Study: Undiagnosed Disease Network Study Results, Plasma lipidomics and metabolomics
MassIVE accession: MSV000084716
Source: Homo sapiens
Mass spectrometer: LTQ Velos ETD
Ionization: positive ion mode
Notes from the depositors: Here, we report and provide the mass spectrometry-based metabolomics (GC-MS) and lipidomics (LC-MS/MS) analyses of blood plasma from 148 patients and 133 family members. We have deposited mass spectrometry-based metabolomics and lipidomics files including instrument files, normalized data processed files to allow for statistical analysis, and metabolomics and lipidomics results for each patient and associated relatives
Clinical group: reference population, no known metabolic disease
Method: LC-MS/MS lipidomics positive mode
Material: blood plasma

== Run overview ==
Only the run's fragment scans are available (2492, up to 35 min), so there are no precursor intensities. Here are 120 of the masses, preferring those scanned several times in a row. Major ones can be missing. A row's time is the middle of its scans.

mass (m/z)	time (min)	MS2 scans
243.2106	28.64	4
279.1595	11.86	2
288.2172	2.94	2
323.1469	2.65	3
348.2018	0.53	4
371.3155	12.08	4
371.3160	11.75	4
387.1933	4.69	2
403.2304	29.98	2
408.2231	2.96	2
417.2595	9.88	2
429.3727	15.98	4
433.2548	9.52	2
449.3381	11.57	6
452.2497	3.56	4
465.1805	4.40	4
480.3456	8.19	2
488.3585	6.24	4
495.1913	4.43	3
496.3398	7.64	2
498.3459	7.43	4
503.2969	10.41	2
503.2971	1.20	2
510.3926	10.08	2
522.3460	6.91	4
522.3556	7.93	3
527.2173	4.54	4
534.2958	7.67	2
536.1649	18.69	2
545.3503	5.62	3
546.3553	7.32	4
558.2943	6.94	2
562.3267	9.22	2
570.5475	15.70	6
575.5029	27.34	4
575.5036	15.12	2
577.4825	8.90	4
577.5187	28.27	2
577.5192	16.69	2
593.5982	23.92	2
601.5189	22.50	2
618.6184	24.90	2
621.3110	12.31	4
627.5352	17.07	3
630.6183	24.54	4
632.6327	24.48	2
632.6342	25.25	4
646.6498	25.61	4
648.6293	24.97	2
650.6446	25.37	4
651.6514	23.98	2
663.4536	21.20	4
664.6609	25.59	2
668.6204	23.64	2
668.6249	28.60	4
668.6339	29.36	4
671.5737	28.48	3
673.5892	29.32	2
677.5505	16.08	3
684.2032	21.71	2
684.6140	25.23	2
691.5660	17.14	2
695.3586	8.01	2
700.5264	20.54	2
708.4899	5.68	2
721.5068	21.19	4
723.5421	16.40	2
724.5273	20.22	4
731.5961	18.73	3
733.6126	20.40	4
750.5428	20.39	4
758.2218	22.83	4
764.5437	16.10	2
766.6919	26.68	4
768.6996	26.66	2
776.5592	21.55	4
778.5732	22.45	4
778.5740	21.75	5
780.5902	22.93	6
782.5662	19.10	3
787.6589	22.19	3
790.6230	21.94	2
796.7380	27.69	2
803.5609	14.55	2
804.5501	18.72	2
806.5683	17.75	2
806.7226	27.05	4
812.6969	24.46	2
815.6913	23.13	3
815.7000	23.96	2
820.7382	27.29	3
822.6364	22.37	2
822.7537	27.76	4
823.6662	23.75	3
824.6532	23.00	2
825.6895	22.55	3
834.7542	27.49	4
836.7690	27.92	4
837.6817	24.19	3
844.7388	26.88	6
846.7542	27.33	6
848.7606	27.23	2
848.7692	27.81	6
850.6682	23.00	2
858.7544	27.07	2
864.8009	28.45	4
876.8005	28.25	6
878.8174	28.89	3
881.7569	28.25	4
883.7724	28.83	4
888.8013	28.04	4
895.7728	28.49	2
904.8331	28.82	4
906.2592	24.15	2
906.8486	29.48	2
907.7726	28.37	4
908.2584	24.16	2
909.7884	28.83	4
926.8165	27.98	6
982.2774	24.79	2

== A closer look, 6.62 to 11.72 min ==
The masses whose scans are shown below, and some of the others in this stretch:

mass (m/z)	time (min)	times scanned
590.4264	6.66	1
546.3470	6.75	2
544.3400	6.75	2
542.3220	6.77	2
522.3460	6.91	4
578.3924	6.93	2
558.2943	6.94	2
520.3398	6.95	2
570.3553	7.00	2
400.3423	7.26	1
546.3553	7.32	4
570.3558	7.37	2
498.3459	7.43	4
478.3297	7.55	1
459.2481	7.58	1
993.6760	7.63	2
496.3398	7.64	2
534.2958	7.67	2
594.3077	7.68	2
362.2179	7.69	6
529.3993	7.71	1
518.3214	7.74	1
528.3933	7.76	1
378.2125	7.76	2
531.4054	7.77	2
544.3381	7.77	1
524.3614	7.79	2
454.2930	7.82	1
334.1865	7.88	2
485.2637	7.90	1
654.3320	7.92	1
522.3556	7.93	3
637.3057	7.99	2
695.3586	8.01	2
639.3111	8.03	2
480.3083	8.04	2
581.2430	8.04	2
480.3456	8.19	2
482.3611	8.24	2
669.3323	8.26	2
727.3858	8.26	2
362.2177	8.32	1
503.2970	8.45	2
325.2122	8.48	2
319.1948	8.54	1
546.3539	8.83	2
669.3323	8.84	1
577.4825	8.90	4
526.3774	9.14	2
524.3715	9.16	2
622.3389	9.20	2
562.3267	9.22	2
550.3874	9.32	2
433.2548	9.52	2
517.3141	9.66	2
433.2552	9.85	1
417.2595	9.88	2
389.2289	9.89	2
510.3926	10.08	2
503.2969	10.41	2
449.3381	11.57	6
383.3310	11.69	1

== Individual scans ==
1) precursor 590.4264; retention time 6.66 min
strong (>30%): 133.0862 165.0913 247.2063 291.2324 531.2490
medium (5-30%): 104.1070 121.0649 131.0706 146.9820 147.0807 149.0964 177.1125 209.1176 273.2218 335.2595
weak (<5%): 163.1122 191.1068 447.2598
The ion is C31H60NO9+.
Peak formulas, by exact mass: m/z 121.0649 C8H9O+ | m/z 131.0706 C6H11O3+ | m/z 147.0807 C10H11O+ | m/z 149.0964 C10H13O+ | m/z 163.1122 C11H15O+ | m/z 165.0913 C10H13O2+ | m/z 191.1068 C12H15O2+ | m/z 209.1176 C12H17O3+ | m/z 247.2063 C17H27O+ | m/z 273.2218 C19H29O+ | m/z 291.2324 C19H31O2+ | m/z 447.2598 C22H39O9+

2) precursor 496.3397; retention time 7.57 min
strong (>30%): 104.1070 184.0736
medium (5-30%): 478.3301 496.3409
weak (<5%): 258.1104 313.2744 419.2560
Level 3: LPC 16:0 | C24H50NO7P | [M+H]+.
Peak formulas, by exact mass: m/z 104.1070 C5H14NO+ | m/z 184.0736 C5H15NO4P+ | m/z 478.3301 C24H49NO6P+ (H2O lost) | m/z 496.3409 C24H51NO7P+ (precursor)

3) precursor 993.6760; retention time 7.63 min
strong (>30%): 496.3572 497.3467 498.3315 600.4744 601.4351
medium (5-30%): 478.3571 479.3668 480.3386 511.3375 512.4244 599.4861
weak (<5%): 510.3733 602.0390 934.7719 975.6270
Tentative composition C48H101N2O14P2+. The selected precursor is its M+2 isotope peak.

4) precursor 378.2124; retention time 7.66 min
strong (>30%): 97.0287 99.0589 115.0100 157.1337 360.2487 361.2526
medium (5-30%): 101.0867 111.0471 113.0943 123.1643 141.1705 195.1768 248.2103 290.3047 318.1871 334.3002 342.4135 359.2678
Small ions: 157.1337 C8H17N2O+, 97.0287 C5H5O2+.

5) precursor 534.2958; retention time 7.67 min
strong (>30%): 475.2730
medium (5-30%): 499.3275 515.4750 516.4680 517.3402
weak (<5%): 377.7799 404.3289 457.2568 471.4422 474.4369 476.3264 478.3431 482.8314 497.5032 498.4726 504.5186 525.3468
Comes out with scan 2, and together they fit one molecule, C24H50NO7P, as [M+H]+ there and [M+K]+ here. The ion is then C24H50KNO7P+.

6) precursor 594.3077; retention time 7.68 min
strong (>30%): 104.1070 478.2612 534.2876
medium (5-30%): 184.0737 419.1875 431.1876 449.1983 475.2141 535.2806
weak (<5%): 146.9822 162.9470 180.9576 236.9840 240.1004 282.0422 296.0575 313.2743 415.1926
Mass differences fit C2H4O2 to 534.2876. Small ions: 104.1070 C5H14NO+. Often a marker: 104.1070 (choline); isomers are possible.

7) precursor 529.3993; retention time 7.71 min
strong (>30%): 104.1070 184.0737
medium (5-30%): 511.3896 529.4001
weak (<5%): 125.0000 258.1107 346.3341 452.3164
Mass differences fit H2O to 511.3896. Ranked ion formulas (unconfirmed): C32H53N2O4+, score 0.76; C25H58N2O7P+, score 0.22. If right, neutral C32H52N2O4, [M+H]+. If C32H53N2O4+: assigned ions: 511.3896 C32H51N2O3+, 104.1070 C5H14NO+.

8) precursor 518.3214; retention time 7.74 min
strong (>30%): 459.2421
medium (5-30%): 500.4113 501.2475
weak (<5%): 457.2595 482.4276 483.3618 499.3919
Tentative composition C24H50NNaO7P+. Some main peaks are unassigned, so the spectrum may be mixed.

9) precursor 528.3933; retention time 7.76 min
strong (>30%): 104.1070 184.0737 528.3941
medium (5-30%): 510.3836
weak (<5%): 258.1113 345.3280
Mass differences fit H2O to 510.3836. Small ions: 104.1070 C5H14NO+. Often a marker: 104.1070 (choline); isomers are possible.

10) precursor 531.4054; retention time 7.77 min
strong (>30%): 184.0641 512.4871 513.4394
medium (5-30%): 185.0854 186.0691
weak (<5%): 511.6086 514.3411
Tentative composition C33H55O5+. This scan alone may not settle the call. Some main peaks are unassigned, so the spectrum may be mixed.

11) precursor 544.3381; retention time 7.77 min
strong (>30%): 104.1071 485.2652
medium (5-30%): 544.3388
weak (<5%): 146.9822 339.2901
Tentatively the lipid LPC 18:1 (C26H52NO7P, [M+Na]+). This ion alone may not settle the call.
Peak formulas, by exact mass: m/z 104.1071 C5H14NO+ | m/z 485.2652 C23H43NaO7P+ (C3H9N lost) | m/z 544.3388 C26H52NNaO7P+ (precursor)

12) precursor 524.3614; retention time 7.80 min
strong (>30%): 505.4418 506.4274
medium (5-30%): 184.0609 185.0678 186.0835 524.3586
Tentative composition C26H53NO7P+. The selected precursor is its M+2 isotope peak.

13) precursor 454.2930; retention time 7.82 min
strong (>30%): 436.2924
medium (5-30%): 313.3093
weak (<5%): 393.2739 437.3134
Tentative composition C21H45NO7P+. Some main peaks are unassigned, so the spectrum may be mixed.

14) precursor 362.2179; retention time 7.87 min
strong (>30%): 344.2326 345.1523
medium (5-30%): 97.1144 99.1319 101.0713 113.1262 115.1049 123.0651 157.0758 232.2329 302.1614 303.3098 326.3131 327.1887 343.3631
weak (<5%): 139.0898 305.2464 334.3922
The ion is C17H32NO7+. This scan alone may not settle the call.

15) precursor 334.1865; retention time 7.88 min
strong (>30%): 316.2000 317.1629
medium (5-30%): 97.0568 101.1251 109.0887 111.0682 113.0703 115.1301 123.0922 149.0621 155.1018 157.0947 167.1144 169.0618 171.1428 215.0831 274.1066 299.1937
The ion is C15H28NO7+. This scan alone may not settle the call.

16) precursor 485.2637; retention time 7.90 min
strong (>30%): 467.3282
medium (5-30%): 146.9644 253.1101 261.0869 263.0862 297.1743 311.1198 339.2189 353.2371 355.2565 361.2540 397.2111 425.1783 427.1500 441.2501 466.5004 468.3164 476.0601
The ion is C23H43NaO7P+. This scan alone may not settle the call.

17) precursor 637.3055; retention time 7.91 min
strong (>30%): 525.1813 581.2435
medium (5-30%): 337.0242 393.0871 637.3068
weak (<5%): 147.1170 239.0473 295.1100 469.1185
Tentative composition C33H51O8P2+. This ion alone may not settle the call.
Peak formulas, by exact mass: m/z 337.0242 C11H15O8P2+ | m/z 393.0871 C15H23O8P2+ | m/z 469.1185 C21H27O8P2+ | m/z 525.1813 C25H35O8P2+ | m/z 581.2435 C29H43O8P2+ (C4H8 lost) | m/z 637.3068 C33H51O8P2+ (precursor)

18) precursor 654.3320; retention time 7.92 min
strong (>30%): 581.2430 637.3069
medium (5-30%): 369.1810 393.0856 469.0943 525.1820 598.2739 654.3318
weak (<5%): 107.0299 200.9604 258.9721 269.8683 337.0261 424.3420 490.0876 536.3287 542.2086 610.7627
Tentative composition C33H54NO8P2+.
Peak formulas, by exact mass: m/z 337.0261 C18H10O5P+ | m/z 393.0856 C15H23O8P2+ | m/z 525.1820 C25H35O8P2+ | m/z 542.2086 C25H38NO8P2+ | m/z 581.2430 C29H43O8P2+ (C4H11N lost) | m/z 637.3069 C33H51O8P2+ (NH3 lost) | m/z 654.3318 C33H54NO8P2+ (precursor)
Structure candidates for C33H50O8P2 [M+NH4]+, most likely first: 33% CC(C)(C)c1ccc(OP2(=O)OCC3(CO2)COP(=O)(Oc2ccc(C(C)(C)C)cc2C(C)(C)C)OC3)c(C(C)(C)C)c1 | 67% something else

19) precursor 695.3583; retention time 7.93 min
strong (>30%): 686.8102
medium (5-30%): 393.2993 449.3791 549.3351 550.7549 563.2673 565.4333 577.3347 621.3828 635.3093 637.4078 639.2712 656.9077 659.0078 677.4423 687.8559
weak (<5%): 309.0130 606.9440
Tentative composition C35H57N2O8P2+. This ion alone may not settle the call.

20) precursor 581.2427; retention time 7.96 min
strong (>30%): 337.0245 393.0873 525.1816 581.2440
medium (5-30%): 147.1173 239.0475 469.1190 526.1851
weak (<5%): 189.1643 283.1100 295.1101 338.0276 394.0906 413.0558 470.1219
Mass differences fit C4H8 to 525.1816. Small ions: 147.1173 C11H15+.

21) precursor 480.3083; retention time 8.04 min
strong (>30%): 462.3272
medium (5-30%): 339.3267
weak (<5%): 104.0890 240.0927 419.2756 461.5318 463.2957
Tentative composition C23H47NO7P+. This scan alone may not settle the call. Some main peaks are unassigned, so the spectrum may be mixed.

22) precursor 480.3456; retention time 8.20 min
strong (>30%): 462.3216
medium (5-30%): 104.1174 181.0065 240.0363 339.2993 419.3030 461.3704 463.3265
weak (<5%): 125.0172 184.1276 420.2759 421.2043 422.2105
Tentative composition C24H51NO6P+. This scan alone may not settle the call.

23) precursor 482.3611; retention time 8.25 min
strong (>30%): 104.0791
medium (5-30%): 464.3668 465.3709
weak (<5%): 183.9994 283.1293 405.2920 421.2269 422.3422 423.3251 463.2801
The ion is C24H53NO6P+. This scan alone may not settle the call. Some main peaks are unassigned, so the spectrum may be mixed.

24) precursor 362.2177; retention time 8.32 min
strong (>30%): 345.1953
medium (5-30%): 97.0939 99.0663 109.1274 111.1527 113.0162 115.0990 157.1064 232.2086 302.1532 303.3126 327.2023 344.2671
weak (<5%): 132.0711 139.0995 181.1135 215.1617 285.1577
The ion is C17H32NO7+. This scan alone may not settle the call.

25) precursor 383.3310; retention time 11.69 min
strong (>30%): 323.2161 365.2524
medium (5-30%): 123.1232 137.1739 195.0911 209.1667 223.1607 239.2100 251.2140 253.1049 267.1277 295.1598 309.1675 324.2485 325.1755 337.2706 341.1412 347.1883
Tentative composition C27H43O+. This scan alone may not settle the call.

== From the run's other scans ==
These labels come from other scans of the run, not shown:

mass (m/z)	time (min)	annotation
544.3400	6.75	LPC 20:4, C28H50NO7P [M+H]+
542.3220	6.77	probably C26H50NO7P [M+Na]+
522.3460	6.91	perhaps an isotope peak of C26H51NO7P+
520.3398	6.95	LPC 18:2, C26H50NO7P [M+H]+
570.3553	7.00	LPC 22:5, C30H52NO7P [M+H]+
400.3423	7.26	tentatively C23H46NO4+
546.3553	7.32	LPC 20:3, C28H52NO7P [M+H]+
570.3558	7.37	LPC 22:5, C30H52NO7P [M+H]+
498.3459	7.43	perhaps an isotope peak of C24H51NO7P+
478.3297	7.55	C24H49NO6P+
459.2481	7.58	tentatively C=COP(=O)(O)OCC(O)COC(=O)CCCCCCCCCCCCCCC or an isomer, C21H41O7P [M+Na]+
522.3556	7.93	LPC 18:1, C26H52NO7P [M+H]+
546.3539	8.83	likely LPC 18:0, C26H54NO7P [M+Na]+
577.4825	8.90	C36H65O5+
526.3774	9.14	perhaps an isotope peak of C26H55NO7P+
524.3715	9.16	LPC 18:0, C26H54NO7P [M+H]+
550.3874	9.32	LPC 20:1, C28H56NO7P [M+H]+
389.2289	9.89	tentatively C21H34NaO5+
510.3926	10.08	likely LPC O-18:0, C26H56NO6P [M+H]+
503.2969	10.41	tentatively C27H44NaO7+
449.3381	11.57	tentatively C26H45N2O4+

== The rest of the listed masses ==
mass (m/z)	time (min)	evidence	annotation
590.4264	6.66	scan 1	C31H60NO9+
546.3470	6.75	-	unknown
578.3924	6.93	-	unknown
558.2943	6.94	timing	probably [M+K]+ of the molecule that gives 520.3398 (LPC 18:2)
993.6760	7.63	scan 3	perhaps an isotope peak of C48H101N2O14P2+
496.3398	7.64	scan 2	LPC 16:0, C24H50NO7P [M+H]+
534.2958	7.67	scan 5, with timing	probably [M+K]+ of the molecule that gives 496.3398 (LPC 16:0)
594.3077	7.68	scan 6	unknown
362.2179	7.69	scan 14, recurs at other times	probably C17H32NO7+ (perhaps background, or a peak's tail)
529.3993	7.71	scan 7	unknown
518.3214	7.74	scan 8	tentatively C24H50NNaO7P+ (the spectrum may be mixed)
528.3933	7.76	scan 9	unknown
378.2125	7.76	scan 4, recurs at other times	unknown (perhaps background, or a peak's tail)
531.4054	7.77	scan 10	tentatively C33H55O5+ (the spectrum may be mixed)
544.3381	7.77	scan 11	tentatively LPC 18:1, C26H52NO7P [M+Na]+
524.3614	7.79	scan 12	perhaps an isotope peak of C26H53NO7P+
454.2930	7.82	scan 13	tentatively C21H45NO7P+ (the spectrum may be mixed)
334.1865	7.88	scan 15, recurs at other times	probably C15H28NO7+ (perhaps background, or a peak's tail)
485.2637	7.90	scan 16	probably C23H43NaO7P+
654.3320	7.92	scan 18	tentatively C33H54NO8P2+
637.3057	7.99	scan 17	tentatively C33H51O8P2+
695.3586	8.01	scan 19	tentatively C35H57N2O8P2+
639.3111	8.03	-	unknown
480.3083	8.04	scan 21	tentatively C23H47NO7P+ (the spectrum may be mixed)
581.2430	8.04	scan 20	unknown
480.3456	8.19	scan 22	tentatively C24H51NO6P+
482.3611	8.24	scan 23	probably C24H53NO6P+ (the spectrum may be mixed)
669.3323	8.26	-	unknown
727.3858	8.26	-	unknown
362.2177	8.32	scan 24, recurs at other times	probably C17H32NO7+ (perhaps background, or a peak's tail)
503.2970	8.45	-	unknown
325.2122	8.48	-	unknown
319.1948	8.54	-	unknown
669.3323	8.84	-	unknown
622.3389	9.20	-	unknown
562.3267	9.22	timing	probably [M+K]+ of the molecule that gives 524.3715 (LPC 18:0)
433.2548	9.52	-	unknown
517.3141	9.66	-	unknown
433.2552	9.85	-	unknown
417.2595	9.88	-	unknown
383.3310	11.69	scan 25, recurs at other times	tentatively C27H43O+ (perhaps background, or a peak's tail)

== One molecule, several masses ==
- At 6.95 min, 2 masses probably come from one molecule, LPC 18:2 (C26H50NO7P): 520.3398 [M+H]+ and 558.2943 [M+K]+.
- At 7.64 min, 2 masses probably come from one molecule, LPC 16:0 (C24H50NO7P): 496.3398 [M+H]+ and 534.2958 [M+K]+.
- At 9.16 min, 2 masses probably come from one molecule, LPC 18:0 (C26H54NO7P): 524.3715 [M+H]+ and 562.3267 [M+K]+.